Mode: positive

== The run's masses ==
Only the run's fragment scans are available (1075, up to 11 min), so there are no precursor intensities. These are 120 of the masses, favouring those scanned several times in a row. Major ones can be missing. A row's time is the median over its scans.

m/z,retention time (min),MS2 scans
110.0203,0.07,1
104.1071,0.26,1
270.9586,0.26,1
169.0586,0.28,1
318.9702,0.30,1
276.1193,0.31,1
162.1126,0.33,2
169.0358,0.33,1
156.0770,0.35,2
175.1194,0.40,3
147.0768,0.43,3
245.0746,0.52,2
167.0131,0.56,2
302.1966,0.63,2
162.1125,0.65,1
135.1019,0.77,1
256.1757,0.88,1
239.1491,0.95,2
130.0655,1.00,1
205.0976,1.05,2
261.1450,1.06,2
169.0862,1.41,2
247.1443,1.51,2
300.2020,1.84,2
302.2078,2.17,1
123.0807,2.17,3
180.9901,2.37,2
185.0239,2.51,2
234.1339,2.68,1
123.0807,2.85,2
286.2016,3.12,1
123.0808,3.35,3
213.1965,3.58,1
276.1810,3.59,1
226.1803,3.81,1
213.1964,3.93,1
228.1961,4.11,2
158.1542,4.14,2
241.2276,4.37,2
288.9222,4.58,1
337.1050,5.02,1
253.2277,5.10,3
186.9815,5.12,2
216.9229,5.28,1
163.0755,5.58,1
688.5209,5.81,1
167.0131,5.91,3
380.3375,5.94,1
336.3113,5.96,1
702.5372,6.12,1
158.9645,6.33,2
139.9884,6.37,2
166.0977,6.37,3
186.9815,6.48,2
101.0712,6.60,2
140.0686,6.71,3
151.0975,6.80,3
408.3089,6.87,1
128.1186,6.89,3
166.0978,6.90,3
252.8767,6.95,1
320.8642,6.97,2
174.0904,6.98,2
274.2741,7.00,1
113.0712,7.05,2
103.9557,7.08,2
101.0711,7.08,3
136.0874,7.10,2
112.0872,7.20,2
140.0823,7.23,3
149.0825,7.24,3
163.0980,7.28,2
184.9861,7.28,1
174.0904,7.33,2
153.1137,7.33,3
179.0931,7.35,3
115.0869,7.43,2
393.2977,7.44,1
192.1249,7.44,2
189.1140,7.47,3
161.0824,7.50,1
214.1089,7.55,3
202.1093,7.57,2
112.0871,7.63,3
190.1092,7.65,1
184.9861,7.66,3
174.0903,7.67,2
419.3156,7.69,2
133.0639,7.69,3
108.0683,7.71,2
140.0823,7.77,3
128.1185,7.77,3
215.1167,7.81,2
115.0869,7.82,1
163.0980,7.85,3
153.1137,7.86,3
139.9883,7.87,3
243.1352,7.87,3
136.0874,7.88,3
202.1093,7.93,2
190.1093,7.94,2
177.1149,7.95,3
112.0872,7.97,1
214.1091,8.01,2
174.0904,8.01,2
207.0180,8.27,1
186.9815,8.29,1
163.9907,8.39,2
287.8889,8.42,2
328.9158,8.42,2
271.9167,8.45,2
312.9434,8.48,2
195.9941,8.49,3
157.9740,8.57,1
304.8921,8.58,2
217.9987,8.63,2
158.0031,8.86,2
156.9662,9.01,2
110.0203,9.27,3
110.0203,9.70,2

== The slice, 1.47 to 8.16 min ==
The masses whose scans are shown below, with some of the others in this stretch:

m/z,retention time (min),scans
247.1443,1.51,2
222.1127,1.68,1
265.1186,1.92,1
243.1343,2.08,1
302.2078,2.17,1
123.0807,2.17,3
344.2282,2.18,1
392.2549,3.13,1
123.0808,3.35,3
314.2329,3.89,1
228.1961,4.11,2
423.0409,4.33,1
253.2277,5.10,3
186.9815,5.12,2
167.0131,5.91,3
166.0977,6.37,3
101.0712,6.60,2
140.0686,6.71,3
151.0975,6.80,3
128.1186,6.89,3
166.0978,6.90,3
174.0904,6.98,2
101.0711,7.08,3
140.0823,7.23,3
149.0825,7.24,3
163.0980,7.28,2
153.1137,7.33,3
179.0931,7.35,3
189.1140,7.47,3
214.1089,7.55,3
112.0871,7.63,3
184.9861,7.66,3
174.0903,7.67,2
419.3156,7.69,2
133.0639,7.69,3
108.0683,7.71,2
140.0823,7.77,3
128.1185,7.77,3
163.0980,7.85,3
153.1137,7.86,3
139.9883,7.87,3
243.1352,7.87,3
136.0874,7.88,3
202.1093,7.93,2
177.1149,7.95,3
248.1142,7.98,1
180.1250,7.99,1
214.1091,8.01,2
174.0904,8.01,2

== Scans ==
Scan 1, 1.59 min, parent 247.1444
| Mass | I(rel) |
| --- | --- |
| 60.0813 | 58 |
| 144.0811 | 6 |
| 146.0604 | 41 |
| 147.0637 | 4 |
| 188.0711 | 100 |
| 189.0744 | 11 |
C14H18N2O2, seen as [M+H]+. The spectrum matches Hypaphorine, c1cccc2[nH]cc(CC(C(=O)[O-])[N+](C)(C)C)c12 (MSI level 2). Compound class: Carboxylic acids and derivatives.
Fragment ions:
- 60.0813 C3H10N+ protonated trimethylamine
- 144.0811 C10H10N+
- 146.0604 C9H8NO+
- 188.0711 C11H10NO2+

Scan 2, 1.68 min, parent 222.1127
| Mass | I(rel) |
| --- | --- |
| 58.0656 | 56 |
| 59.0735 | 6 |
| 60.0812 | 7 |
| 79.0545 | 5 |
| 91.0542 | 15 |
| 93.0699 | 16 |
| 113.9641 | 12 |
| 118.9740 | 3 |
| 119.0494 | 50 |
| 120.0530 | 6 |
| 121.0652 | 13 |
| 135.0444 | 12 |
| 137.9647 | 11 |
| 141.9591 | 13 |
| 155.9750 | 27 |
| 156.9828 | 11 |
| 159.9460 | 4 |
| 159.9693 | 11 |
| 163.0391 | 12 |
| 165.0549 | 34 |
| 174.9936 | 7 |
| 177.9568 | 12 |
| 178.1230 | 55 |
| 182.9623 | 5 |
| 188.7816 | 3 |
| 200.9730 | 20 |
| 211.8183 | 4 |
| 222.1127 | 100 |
Ion formula C12H16NO3+; adduct and structure open. (p = 1.00).
Fragment ions:
- 58.0656 C3H8N+
- 60.0812 C3H10N+
- 79.0545 C6H7+
- 91.0542 C7H7+
- 93.0699 C7H9+
- 119.0494 C8H7O+
- 121.0652 C8H9O+
- 135.0444 C8H7O2+
- 163.0391 C9H7O3+
- 165.0549 C9H9O3+
- 178.1230 C11H16NO+
- 222.1127 C12H16NO3+ (precursor)

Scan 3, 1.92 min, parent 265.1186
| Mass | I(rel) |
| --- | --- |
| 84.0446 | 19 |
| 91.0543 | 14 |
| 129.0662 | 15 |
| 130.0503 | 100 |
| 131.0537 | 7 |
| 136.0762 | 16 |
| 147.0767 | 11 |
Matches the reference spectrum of Phenylacetylglutamine. Formula C13H16N2O4, ion [M+H]+, structure NC(=O)CCC(NC(=O)Cc1ccccc1)C(=O)O. (Organic acids and derivatives > Carboxylic acids and derivatives).
Fragment ions:
- 84.0446 C4H6NO+
- 91.0543 C7H7+ benzyl/tropylium
- 129.0662 C5H9N2O2+
- 130.0503 C5H8NO3+ (piece *C(CCC(N)=O)C(=O)O)
- 136.0762 C8H10NO+ (piece *NC(=O)Cc1ccccc1)
- 147.0767 C5H11N2O3+ (piece *NC(CCC(N)=O)C(=O)O)

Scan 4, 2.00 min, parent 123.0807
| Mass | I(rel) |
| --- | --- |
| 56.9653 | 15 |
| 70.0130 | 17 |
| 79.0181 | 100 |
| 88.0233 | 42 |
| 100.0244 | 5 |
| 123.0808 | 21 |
Likely formula C8H10O ([M+H]+, ion C8H11O+). (p = 0.98).
Fragment ions:
- 79.0181 C5H3O+
- 123.0808 C8H11O+ (precursor)

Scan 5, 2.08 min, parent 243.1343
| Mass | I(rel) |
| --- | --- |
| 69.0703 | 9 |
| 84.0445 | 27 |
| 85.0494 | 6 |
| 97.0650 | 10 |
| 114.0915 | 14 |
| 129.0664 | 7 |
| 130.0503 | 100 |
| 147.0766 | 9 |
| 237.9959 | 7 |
Likely formula C11H18N2O4 ([M+H]+, ion C11H19N2O4+). (p = 0.73). Class: Carboxylic acids and derivatives.
Fragment ions:
- 69.0703 C5H9+
- 84.0445 C4H6NO+
- 97.0650 C6H9O+
- 114.0915 C6H12NO+
- 129.0664 C5H9N2O2+
- 130.0503 C5H8NO3+
- 147.0766 C5H11N2O3+

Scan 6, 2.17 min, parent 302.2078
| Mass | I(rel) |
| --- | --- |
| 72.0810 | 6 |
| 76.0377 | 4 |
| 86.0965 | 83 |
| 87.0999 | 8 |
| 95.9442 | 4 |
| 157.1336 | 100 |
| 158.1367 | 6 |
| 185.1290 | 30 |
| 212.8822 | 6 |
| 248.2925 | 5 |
Tentatively Ala-Ile-Val, CCC(C)C(NC(=O)C(C)N)C(=O)NC(C(=O)O)C(C)C or a related isomer (C14H27N3O4, [M+H]+). (p = 0.58).
Fragment ions:
- 72.0810 C4H10N+
- 86.0965 C5H12N+
- 157.1336 C8H17N2O+
- 185.1290 C9H17N2O2+

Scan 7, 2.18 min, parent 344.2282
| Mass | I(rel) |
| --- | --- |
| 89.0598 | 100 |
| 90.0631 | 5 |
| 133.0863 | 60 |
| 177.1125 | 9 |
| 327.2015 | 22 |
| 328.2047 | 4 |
heptaethylene glycol, OCCOCCOCCOCCOCCOCCOCCO; C14H30O8, [M+NH4]+. No standard was run. (p = 0.96). Class: Organooxygen compounds.
Candidates for C14H30O8 [M+NH4]+, with the chance of each:
- heptaethylene glycol, OCCOCCOCCOCCOCCOCCOCCO 0.96
- not listed 0.04
Fragment ions:
- 89.0598 C4H9O2+ (piece *CCOCCO)
- 133.0863 C6H13O3+ (piece *CCOCCOCCO)
- 177.1125 C8H17O4+ (piece *CCOCCOCCOCCO)
- 327.2015 C14H31O8+

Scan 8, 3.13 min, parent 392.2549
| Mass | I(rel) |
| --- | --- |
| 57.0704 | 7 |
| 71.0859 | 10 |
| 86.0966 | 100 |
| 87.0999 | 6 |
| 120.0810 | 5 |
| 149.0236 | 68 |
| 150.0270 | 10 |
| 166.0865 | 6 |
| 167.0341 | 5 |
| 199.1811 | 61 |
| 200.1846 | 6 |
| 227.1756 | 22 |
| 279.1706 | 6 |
Tentatively Leu-Leu-Phe, CC(C)CC(N)C(=O)NC(CC(C)C)C(=O)NC(Cc1ccccc1)C(=O)O or a related isomer (C21H33N3O4, [M+H]+). (p = 0.52). Class: Polypeptides.
Candidates for C21H33N3O4 [M+H]+, with the chance of each:
- Leu-Leu-Phe, CC(C)CC(N)C(=O)NC(CC(C)C)C(=O)NC(Cc1ccccc1)C(=O)O 0.23
- Leu-Ile-Phe, CCC(C)C(NC(=O)C(N)CC(C)C)C(=O)NC(Cc1ccccc1)C(=O)O 0.10
- Ile-Leu-Phe, CCC(C)C(N)C(=O)NC(CC(C)C)C(=O)NC(Cc1ccccc1)C(=O)O 0.06
- Ile-Ile-Phe, CCC(C)C(N)C(=O)NC(C(=O)NC(Cc1ccccc1)C(=O)O)C(C)CC 0.06
- not listed 0.55
Fragment ions:
- 57.0704 C4H9+
- 71.0859 C5H11+
- 86.0966 C5H12N+
- 120.0810 C8H10N+
- 149.0236 C8H5O3+
- 166.0865 C9H12NO2+
- 167.0341 C8H7O4+
- 199.1811 C11H23N2O+
- 227.1756 C12H23N2O2+
- 279.1706 C15H23N2O3+

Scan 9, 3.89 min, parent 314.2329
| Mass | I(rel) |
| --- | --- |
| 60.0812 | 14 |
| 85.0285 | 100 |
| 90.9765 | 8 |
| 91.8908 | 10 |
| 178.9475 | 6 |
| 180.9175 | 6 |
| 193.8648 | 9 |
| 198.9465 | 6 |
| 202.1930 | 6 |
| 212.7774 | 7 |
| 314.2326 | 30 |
Tentative composition C17H32NO4+. (p = 0.80). Class: Fatty Acyls.
Fragment ions:
- 60.0812 C3H10N+
- 85.0285 C4H5O2+
- 314.2326 C17H32NO4+ (precursor)

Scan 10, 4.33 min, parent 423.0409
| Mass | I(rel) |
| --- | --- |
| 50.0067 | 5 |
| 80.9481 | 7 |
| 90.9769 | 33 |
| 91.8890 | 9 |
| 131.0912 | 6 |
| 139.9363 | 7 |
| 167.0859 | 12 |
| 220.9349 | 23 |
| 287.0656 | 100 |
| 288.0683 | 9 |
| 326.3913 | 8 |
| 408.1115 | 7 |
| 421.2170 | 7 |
Reads as inorganic or metal-containing ion. (p = 0.80)

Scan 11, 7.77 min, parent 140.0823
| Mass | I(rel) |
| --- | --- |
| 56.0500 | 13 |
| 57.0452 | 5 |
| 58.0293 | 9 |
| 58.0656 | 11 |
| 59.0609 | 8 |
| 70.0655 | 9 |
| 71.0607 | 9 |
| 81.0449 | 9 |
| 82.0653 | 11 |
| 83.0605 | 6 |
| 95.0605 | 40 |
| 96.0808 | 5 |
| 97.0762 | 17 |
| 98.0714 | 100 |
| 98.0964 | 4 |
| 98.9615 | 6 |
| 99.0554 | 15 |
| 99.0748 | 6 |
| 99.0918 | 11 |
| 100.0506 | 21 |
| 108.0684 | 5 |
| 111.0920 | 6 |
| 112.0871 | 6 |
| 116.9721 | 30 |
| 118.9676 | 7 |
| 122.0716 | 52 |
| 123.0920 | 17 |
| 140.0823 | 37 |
Likely formula C6H9N3O ([M+H]+, ion C6H10N3O+). (p = 0.85).
Fragment ions:
- 56.0500 C3H6N+
- 57.0452 C2H5N2+
- 58.0293 C2H4NO+
- 58.0656 C3H8N+
- 59.0609 C2H7N2+
- 70.0655 C4H8N+
- 71.0607 C3H7N2+
- 81.0449 C4H5N2+
- 82.0653 C5H8N+
- 83.0605 C4H7N2+
- 95.0605 C5H7N2+
- 97.0762 C5H9N2+
- 98.0714 C4H8N3+
- 99.0554 C4H7N2O+
- 100.0506 C3H6N3O+
- 112.0871 C5H10N3+
- 122.0716 C6H8N3+
- 140.0823 C6H10N3O+ (precursor)

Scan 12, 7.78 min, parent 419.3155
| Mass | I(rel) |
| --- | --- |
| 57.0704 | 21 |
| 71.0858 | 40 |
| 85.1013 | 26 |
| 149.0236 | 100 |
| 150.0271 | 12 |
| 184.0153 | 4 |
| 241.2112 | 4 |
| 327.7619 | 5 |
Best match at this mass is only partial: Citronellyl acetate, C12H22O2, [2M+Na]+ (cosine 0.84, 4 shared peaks). Ranked ion formulas (unconfirmed): C26H43O4+, score 0.73. Top candidate: [M+H]+ of C26H42O4. Assuming C26H43O4+: assigned product ions: 149.0236 C8H5O3+, 85.1013 C6H13+, 71.0858 C5H11+, 57.0704 C4H9+.

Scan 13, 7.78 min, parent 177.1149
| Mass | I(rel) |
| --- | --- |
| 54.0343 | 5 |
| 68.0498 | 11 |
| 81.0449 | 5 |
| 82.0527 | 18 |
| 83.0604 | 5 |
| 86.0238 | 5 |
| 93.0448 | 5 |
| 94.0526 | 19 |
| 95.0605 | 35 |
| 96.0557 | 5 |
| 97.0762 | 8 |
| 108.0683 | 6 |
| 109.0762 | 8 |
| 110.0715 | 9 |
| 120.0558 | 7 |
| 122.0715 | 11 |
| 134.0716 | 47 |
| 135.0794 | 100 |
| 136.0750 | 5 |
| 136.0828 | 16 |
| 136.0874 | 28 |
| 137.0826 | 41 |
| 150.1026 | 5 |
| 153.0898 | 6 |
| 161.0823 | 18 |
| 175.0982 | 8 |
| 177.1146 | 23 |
Low-mass fragments fit 161.0823 C8H9N4+, 137.0826 C6H9N4+, 136.0874 C7H10N3+, 134.0716 C7H8N3+, 122.0715 C6H8N3+, 120.0558 C6H6N3+, 110.0715 C5H8N3+, 109.0762 C6H9N2+, 97.0762 C5H9N2+, 95.0605 C5H7N2+, 93.0448 C5H5N2+, 81.0449 C4H5N2+, 68.0498 C4H6N+, 54.0343 C3H4N+.

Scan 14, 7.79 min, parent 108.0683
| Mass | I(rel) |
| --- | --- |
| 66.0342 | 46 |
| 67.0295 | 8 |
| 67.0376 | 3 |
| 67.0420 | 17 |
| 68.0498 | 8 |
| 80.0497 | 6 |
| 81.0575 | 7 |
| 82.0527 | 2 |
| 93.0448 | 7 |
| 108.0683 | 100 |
Precursor loses HCN to 81.0575. Low-mass fragments fit 93.0448 C5H5N2+, 80.0497 C5H6N+, 68.0498 C4H6N+, 67.0295 C3H3N2+, 66.0342 C4H4N+.

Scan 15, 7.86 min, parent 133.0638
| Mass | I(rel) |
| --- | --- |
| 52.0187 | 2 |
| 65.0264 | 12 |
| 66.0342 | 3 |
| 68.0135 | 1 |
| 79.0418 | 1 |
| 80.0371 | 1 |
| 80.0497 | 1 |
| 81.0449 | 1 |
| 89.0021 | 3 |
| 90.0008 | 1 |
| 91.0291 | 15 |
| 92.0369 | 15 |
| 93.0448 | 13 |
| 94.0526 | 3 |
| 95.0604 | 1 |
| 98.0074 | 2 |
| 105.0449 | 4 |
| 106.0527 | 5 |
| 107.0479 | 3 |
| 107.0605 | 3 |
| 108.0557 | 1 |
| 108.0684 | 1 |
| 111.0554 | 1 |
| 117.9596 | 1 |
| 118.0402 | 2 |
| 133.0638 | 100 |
Precursor loses HCN to 106.0527. Low-mass fragments fit 118.0402 C6H4N3+, 105.0449 C6H5N2+, 93.0448 C5H5N2+, 91.0291 C5H3N2+, 66.0342 C4H4N+.

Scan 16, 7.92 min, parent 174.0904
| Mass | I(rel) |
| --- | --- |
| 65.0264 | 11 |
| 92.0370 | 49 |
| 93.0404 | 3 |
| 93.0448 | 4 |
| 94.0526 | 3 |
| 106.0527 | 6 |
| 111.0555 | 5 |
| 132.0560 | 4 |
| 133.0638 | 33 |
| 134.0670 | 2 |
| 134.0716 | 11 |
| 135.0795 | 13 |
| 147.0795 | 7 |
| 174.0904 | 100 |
Precursor loses HCN to 147.0795. Low-mass fragments fit 134.0716 C7H8N3+, 132.0560 C7H6N3+.

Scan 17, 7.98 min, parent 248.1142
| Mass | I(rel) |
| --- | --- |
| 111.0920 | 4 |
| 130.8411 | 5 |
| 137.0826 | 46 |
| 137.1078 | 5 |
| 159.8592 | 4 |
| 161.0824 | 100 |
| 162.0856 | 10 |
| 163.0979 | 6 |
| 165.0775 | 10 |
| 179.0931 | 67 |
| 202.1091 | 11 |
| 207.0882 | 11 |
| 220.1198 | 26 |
Tentative composition C11H14N5O2+. (p = 0.61).
Fragment ions:
- 111.0920 C6H11N2+
- 137.0826 C6H9N4+
- 137.1078 C8H13N2+
- 161.0824 C8H9N4+
- 163.0979 C8H11N4+
- 165.0775 C7H9N4O+
- 179.0931 C8H11N4O+
- 202.1091 C10H12N5+
- 207.0882 C9H11N4O2+
- 220.1198 C10H14N5O+

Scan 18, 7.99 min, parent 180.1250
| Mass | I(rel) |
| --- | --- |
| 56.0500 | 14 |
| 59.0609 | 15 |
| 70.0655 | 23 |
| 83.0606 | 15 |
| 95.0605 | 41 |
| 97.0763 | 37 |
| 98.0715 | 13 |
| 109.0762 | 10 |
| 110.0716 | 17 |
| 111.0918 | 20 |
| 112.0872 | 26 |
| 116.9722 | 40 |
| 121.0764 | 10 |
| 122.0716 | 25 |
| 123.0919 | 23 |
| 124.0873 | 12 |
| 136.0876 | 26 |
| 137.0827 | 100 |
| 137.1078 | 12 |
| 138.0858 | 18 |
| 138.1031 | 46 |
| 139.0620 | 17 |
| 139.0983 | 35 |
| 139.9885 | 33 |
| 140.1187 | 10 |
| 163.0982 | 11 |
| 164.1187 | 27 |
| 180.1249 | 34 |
Tentative composition C8H14N5+. (p = 0.58).
Fragment ions:
- 56.0500 C3H6N+
- 59.0609 C2H7N2+
- 70.0655 C4H8N+
- 83.0606 C4H7N2+
- 95.0605 C5H7N2+
- 97.0763 C5H9N2+
- 98.0715 C4H8N3+
- 109.0762 C6H9N2+
- 110.0716 C5H8N3+
- 111.0918 C6H11N2+
- 112.0872 C5H10N3+
- 121.0764 C7H9N2+
- 122.0716 C6H8N3+
- 123.0919 C7H11N2+
- 124.0873 C6H10N3+
- 136.0876 C7H10N3+
- 137.0827 C6H9N4+
- 138.1031 C7H12N3+
- 139.0983 C6H11N4+
- 140.1187 C7H14N3+
- 163.0982 C8H11N4+
- 180.1249 C8H14N5+ (precursor)

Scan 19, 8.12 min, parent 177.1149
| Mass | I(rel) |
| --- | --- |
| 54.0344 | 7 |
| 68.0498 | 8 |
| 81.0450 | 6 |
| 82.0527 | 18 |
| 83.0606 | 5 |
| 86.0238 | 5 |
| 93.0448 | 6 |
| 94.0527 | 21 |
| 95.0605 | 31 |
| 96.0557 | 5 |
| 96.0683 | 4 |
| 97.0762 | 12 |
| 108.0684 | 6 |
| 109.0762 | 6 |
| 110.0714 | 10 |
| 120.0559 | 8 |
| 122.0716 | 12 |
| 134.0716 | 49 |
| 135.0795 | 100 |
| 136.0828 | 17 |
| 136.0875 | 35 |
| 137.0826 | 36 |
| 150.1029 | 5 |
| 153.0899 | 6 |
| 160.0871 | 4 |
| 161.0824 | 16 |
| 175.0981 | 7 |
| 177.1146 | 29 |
Low-mass fragments fit 161.0824 C8H9N4+, 137.0826 C6H9N4+, 136.0875 C7H10N3+, 134.0716 C7H8N3+, 122.0716 C6H8N3+, 120.0559 C6H6N3+, 110.0714 C5H8N3+, 109.0762 C6H9N2+, 97.0762 C5H9N2+, 95.0605 C5H7N2+, 93.0448 C5H5N2+, 81.0450 C4H5N2+, 68.0498 C4H6N+, 54.0344 C3H4N+.

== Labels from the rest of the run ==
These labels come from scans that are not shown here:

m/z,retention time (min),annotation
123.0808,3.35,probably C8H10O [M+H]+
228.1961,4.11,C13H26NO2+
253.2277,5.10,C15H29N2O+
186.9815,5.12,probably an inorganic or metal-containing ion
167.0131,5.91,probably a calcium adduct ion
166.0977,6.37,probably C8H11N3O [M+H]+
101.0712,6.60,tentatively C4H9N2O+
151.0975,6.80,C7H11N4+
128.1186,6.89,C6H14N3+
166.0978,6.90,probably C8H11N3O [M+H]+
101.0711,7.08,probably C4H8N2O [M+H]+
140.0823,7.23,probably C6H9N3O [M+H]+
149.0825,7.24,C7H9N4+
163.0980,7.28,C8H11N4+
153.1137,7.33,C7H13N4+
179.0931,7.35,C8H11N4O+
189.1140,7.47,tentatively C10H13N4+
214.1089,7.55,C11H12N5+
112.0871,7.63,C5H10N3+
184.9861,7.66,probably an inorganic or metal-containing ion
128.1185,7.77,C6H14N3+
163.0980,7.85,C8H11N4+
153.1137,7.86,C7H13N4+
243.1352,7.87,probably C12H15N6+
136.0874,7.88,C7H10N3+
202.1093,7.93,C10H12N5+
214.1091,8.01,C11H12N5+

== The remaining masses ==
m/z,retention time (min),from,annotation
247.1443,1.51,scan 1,"putatively Hypaphorine, C14H18N2O2 [M+H]+"
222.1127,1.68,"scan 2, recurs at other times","C12H16NO3+ (perhaps background, or a peak's tail)"
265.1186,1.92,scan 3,"putatively Phenylacetylglutamine, C13H16N2O4 [M+H]+"
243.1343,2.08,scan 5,probably C11H18N2O4 [M+H]+
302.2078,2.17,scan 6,"tentatively Ala-Ile-Val or an isomer, C14H27N3O4 [M+H]+"
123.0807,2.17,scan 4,probably C8H10O [M+H]+
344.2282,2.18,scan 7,"heptaethylene glycol, C14H30O8 [M+NH4]+, usually a lab contaminant"
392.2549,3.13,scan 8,"tentatively Leu-Leu-Phe or an isomer, C21H33N3O4 [M+H]+"
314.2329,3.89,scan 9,tentatively C17H32NO4+
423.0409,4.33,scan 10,probably an inorganic or metal-containing ion
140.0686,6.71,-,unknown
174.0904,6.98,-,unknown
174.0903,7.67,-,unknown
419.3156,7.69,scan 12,unknown
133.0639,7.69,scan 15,unknown
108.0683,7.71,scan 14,unknown
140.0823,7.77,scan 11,probably C6H9N3O [M+H]+
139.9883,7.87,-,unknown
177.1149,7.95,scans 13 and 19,unknown
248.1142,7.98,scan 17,tentatively C11H14N5O2+
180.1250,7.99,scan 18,tentatively C8H14N5+
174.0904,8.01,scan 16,unknown